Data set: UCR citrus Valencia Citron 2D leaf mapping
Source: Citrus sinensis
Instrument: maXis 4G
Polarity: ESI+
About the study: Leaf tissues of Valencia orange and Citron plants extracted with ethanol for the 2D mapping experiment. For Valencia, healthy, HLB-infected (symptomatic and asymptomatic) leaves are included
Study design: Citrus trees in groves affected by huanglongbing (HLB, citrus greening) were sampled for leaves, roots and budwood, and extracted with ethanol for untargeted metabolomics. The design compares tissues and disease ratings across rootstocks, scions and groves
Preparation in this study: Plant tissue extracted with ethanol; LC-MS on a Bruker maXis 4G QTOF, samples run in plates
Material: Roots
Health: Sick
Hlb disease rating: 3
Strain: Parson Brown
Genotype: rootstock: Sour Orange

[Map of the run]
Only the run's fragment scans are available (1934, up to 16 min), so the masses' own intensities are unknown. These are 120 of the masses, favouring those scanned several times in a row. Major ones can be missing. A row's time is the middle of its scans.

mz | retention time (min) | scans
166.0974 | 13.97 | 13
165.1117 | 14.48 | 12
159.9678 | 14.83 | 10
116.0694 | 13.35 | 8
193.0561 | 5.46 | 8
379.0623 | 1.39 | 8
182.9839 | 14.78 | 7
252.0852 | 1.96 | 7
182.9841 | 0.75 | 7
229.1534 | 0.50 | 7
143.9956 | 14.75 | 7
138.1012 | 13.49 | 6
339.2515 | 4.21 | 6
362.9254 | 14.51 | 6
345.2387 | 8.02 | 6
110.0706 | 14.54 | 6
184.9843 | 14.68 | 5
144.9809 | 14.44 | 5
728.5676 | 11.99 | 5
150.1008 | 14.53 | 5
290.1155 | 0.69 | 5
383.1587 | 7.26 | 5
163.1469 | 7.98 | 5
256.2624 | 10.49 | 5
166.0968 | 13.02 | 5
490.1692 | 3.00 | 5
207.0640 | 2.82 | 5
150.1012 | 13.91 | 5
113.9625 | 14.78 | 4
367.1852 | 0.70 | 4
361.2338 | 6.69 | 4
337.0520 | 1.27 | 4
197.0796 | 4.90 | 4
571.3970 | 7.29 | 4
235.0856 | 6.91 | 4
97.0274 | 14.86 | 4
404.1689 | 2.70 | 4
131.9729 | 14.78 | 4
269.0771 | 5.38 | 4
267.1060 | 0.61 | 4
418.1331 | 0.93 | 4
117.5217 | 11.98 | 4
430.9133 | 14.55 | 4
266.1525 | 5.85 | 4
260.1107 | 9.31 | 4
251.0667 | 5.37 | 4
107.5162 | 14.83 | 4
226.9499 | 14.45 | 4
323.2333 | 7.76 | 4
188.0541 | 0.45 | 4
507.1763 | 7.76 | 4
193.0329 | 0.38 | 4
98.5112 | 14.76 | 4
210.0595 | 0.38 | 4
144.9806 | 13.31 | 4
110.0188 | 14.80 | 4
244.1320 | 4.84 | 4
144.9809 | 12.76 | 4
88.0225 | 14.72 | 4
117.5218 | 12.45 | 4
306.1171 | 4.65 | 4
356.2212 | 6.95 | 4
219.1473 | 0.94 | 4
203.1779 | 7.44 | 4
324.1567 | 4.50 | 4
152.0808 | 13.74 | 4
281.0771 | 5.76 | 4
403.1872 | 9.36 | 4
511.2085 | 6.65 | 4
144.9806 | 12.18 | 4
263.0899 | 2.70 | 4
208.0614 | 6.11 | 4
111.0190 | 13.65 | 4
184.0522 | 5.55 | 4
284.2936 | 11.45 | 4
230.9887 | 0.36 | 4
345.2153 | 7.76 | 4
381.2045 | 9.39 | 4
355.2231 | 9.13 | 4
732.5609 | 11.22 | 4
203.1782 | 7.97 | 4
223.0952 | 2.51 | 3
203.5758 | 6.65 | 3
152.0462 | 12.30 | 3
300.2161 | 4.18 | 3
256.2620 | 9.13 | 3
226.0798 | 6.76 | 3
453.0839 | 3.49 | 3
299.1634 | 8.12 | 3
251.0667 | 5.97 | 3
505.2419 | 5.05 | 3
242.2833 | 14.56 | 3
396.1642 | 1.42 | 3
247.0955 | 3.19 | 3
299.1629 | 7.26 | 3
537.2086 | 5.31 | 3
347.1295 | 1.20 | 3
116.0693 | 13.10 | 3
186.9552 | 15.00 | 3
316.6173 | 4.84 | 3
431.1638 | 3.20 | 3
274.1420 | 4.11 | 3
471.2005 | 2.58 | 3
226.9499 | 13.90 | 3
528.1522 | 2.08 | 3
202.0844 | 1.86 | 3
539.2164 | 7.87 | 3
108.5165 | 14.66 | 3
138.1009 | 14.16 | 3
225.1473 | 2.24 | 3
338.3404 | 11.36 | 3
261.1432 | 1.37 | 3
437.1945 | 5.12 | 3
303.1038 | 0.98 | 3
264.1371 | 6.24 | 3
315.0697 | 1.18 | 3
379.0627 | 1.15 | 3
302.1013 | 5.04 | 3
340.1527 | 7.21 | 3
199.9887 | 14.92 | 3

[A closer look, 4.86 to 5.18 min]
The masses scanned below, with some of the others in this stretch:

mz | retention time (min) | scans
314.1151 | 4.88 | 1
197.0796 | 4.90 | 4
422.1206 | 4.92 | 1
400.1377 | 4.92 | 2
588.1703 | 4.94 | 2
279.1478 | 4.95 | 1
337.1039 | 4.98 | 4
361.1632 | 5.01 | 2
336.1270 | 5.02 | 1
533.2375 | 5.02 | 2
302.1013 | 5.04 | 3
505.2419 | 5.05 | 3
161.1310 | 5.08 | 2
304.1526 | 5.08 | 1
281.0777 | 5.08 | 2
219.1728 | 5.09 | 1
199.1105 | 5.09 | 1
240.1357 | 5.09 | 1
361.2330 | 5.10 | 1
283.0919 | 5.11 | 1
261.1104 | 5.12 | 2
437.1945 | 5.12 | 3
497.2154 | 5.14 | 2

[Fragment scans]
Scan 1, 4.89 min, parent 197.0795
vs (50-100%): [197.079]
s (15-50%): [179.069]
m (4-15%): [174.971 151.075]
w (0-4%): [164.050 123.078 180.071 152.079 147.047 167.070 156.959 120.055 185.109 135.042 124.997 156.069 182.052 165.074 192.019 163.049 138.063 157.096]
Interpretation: Ion C10H13O4+, likely [M+H]+ of C10H12O4; structure open.
Peak assignments:
  151.075 C9H11O2+ loss of CH2O2
  167.070 C9H11O3+ loss of CH2O
  179.069 C10H11O3+ loss of H2O
  197.079 C10H13O4+ precursor
Structure candidates for C10H12O4 [M+H]+, most likely first:
  25% Xanthoxylin, COc1cc(O)c(C(C)=O)c(OC)c1
  6% 2',6'-Dimethoxy-4'-hydroxyacetophenone, COc1cc(O)cc(OC)c1C(C)=O
  69% not listed

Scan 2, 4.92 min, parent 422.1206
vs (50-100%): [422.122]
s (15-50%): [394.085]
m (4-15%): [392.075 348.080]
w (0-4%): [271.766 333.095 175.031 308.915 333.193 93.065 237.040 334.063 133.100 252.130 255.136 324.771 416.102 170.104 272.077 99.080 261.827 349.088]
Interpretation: Fragments with one fitting formula: 133.100 C10H13+.

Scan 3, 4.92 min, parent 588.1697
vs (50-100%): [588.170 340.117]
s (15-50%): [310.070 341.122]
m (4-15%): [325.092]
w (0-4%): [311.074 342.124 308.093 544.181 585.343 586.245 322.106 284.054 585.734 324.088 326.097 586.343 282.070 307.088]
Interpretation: Ion C28H30NO13+, likely [M+H]+ of C28H29NO13; structure open.
Peak assignments:
  310.070 C17H12NO5+
  340.117 C19H18NO5+
  588.170 C28H30NO13+ precursor

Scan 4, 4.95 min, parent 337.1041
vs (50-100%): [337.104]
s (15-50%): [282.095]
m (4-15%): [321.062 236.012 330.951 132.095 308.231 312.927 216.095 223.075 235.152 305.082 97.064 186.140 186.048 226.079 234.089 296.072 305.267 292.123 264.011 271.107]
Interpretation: Best ion formula, uncertain: C18H18NaO5+. Another ion of the same compound would help confirm this.

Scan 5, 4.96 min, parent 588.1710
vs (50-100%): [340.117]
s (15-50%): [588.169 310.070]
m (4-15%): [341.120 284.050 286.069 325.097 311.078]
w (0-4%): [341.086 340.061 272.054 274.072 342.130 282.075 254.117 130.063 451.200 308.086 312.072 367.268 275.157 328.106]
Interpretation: Ion C28H30NO13+, likely [M+H]+ of C28H29NO13; structure open.
Peak assignments:
  286.069 C15H12NO5+
  310.070 C17H12NO5+
  340.117 C19H18NO5+
  588.169 C28H30NO13+ precursor

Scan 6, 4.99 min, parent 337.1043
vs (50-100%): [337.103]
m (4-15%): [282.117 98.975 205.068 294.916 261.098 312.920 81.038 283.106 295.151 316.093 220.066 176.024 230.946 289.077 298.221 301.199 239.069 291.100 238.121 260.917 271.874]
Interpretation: Best ion formula, uncertain: C18H18NaO5+. Another ion of the same compound would help confirm this.

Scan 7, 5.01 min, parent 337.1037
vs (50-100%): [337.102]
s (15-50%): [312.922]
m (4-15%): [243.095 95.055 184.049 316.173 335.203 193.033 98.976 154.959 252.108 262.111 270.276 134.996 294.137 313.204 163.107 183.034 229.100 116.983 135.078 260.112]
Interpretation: Best ion formula, uncertain: C18H18NaO5+. Another ion of the same compound would help confirm this.

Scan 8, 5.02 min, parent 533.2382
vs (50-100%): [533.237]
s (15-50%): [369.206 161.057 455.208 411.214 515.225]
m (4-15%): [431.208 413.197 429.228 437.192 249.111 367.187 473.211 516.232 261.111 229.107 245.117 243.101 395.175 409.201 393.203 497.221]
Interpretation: The ion is C28H37O10+. A better scan would help confirm this.
Peak assignments:
  161.057 C10H9O2+
  229.107 C11H17O5+
  243.101 C15H15O3+
  245.117 C15H17O3+
  249.111 C14H17O4+
  261.111 C15H17O4+
  367.187 C23H27O4+
  369.206 C23H29O4+
  393.203 C25H29O4+
  409.201 C25H29O5+
  411.214 C25H31O5+
  429.228 C25H33O6+
  437.192 C26H29O6+
  473.211 C26H33O8+ loss of C2H4O2
  515.225 C28H35O9+ loss of H2O
  516.232 C28H36O9+•
  533.237 C28H37O10+ precursor

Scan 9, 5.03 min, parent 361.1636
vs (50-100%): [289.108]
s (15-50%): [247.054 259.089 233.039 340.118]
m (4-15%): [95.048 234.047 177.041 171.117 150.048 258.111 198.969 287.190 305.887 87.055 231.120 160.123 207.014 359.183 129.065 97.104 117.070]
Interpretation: Best ion formula, uncertain: C20H25O6+.

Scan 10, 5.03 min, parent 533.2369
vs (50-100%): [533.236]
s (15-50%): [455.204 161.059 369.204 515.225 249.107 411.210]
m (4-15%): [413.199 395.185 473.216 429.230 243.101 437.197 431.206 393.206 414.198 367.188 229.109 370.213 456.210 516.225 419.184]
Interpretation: Ion C28H37O10+, likely [M+H]+ of C28H36O10; structure open.
Peak assignments:
  161.059 C10H9O2+
  243.101 C15H15O3+
  367.188 C23H27O4+
  369.204 C23H29O4+
  370.213 C23H30O4+•
  393.206 C25H29O4+
  395.185 C24H27O5+
  414.198 C24H30O6+•
  419.184 C26H27O5+
  431.206 C24H31O7+
  455.204 C26H31O7+ loss of C2H6O3
  456.210 C26H32O7+•
  473.216 C26H33O8+ loss of C2H4O2
  515.225 C28H35O9+ loss of H2O
  533.236 C28H37O10+ precursor
Structure candidates for C28H36O10 [M+H]+, most likely first:
  23% Nomilinic acid, CC(=O)OC(CC(=O)O)C1(C)C(C(C)(C)O)CC(=O)C2(C)C1CCC1(C)C(c3ccoc3)OC(=O)C3OC312
  7% CC(=O)OC(C)(C)C1C(=O)CC2(C)C(CCC3(C)C(c4ccoc4)OC(=O)C4OC432)C1(C)C(O)CC(=O)O
  70% not listed

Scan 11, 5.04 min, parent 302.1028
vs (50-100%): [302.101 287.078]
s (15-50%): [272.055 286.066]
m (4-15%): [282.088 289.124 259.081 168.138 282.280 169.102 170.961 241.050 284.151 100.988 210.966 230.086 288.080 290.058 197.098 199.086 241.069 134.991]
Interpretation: The ion is C16H16NO5+. A better scan would help confirm this.

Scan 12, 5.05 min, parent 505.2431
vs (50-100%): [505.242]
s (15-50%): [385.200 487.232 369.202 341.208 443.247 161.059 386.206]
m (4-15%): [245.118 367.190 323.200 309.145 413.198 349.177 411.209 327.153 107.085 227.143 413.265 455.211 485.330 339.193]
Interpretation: Ion C27H37O9+, likely [M+H]+ of C27H36O9; structure open.
Peak assignments:
  107.085 C8H11+
  161.059 C10H9O2+
  227.143 C16H19O+
  309.145 C20H21O3+
  323.200 C22H27O2+
  339.193 C22H27O3+
  341.208 C22H29O3+
  367.190 C23H27O4+
  369.202 C23H29O4+
  385.200 C23H29O5+
  487.232 C27H35O8+ loss of H2O
  505.242 C27H37O9+ precursor

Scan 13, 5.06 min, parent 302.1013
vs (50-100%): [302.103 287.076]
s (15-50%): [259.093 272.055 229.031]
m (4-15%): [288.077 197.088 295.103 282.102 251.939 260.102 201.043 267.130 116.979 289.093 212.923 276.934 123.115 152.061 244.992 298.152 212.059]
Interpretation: The ion is C16H16NO5+.
Peak assignments:
  259.093 C15H15O4+ loss of HNCO
  272.055 C14H10NO5+ loss of C2H6
  287.076 C15H13NO5+•
  302.103 C16H16NO5+ precursor

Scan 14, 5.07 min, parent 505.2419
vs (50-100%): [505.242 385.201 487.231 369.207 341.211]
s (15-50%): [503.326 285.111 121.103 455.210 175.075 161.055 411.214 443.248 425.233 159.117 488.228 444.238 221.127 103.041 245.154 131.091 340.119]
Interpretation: Best ion formula, uncertain: C27H37O9+. A better scan would help confirm this.

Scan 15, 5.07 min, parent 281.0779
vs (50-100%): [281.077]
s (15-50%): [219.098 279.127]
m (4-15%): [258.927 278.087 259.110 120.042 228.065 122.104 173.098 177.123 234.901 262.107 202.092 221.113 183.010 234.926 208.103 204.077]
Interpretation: Best ion formula, uncertain: C15H14NaO4+. Another ion of the same compound would help confirm this.

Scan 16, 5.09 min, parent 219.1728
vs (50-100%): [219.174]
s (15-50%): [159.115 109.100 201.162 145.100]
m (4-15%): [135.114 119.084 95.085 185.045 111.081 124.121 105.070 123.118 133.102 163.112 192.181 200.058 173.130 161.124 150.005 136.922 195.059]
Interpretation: The ion is C15H23O+.
Peak assignments:
  95.085 C7H11+
  105.070 C8H9+
  109.100 C8H13+
  119.084 C9H11+
  145.100 C11H13+ loss of C4H10O
  159.115 C12H15+ loss of C3H8O
  163.112 C11H15O+ loss of C4H8
  173.130 C13H17+ loss of C2H6O
  201.162 C15H21+ loss of H2O
  219.174 C15H23O+ precursor
Structure candidates for C15H22O [M+H]+, most likely first:
  7% Solavetivone, C=C(C)C1CCC2(C1)C(C)=CC(=O)CC2C
  4% alpha-Cyperone, C=C(C)C1CCC2(C)CCC(=O)C(C)=C2C1
  89% not listed

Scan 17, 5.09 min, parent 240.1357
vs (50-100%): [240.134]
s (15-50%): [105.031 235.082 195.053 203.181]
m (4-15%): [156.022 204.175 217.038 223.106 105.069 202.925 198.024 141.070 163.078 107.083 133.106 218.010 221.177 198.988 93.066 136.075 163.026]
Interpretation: Fragments with one fitting formula: 136.075 C8H10NO+, 105.069 C8H9+. Possible markers: 136.075 (tyrosine immonium).

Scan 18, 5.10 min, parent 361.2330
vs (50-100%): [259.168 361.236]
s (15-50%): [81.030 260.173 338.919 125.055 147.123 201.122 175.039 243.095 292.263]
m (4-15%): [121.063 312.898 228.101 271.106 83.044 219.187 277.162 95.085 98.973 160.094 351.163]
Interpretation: Fragments with one fitting formula: 147.123 C5H15N4O+, 95.085 C7H11+.

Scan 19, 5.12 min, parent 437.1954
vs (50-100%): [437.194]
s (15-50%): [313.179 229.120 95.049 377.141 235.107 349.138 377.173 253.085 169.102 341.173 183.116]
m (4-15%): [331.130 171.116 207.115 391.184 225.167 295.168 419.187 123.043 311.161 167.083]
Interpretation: Best ion formula, uncertain: C26H29O6+. A better scan would help confirm this.
Peak assignments:
  95.049 C6H7O+
  123.043 C7H7O2+
  167.083 C13H11+
  171.116 C13H15+
  183.116 C14H15+
  207.115 C16H15+
  229.120 C15H17O2+
  253.085 C16H13O3+
  295.168 C20H23O2+
  311.161 C20H23O3+
  313.179 C20H25O3+
  331.130 C22H19O3+
  341.173 C21H25O4+ loss of C5H4O2
  349.138 C22H21O4+ loss of C4H8O2
  377.173 C24H25O4+ loss of C2H4O2
  437.194 C26H29O6+ precursor

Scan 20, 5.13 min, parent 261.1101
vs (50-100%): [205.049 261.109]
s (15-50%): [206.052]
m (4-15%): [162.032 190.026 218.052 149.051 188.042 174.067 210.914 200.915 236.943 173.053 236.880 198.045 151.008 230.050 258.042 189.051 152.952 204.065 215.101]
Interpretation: Ion C15H17O4+, likely [M+H]+ of C15H16O4; structure open.
Peak assignments:
  205.049 C11H9O4+ loss of C4H8
  261.109 C15H17O4+ precursor

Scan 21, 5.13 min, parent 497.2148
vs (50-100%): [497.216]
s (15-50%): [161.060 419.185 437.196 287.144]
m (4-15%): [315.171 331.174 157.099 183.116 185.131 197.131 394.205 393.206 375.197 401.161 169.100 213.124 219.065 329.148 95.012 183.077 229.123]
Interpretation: Best ion formula, uncertain: C28H33O8+.
Peak assignments:
  95.012 C5H3O2+
  157.099 C12H13+
  161.060 C10H9O2+
  169.100 C13H13+
  183.116 C14H15+
  185.131 C14H17+
  197.131 C15H17+
  219.065 C12H11O4+
  315.171 C23H23O+
  331.174 C16H27O7+
  393.206 C25H29O4+
  419.185 C26H27O5+ loss of C2H6O3
  437.196 C26H29O6+ loss of C2H4O2
  497.216 C28H33O8+ precursor

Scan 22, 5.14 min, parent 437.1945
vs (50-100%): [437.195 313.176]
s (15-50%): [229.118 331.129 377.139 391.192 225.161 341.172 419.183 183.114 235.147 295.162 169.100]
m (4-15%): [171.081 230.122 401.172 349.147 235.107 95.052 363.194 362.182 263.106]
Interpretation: Best ion formula, uncertain: C26H29O6+.
Peak assignments:
  169.100 C13H13+
  225.161 C17H21+
  235.147 C18H19+
  263.106 C18H15O2+
  313.176 C20H25O3+
  331.129 C22H19O3+
  341.172 C21H25O4+ loss of C5H4O2
  362.182 C24H26O3+•
  363.194 C24H27O3+ loss of C2H2O3
  401.172 C26H25O4+ loss of 2 H2O
  419.183 C26H27O5+ loss of H2O
  437.195 C26H29O6+ precursor

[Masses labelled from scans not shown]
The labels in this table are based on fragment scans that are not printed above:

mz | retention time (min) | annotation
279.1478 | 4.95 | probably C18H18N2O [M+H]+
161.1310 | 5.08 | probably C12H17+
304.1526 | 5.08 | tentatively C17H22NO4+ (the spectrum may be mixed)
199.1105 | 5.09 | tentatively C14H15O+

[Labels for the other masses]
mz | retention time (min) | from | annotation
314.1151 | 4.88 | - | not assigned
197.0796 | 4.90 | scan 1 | probably C10H12O4 [M+H]+
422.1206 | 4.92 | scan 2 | not assigned
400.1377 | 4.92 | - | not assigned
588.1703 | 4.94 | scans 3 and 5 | probably C28H29NO13 [M+H]+
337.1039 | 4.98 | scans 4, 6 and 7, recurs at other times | tentatively C18H18NaO5+ (perhaps background, or a peak's tail)
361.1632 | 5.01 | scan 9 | tentatively C20H25O6+
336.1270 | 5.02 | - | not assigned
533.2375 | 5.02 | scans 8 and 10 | probably C28H36O10 [M+H]+
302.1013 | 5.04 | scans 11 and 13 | probably C16H16NO5+
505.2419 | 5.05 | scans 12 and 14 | probably C27H36O9 [M+H]+
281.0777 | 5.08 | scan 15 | tentatively C15H14NaO4+
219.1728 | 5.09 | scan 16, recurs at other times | C15H23O+ (perhaps background, or a peak's tail)
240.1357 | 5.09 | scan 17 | not assigned
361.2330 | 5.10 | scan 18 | not assigned
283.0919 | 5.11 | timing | probably [M+Na]+ of the molecule that gives 261.1104 (C15H16O4)
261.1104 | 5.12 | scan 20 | probably C15H16O4 [M+H]+
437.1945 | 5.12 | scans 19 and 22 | tentatively C26H29O6+
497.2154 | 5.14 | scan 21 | tentatively C28H33O8+

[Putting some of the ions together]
- At 5.12 min, 2 masses probably come from one molecule, C15H16O4: 261.1104 [M+H]+ and 283.0919 [M+Na]+.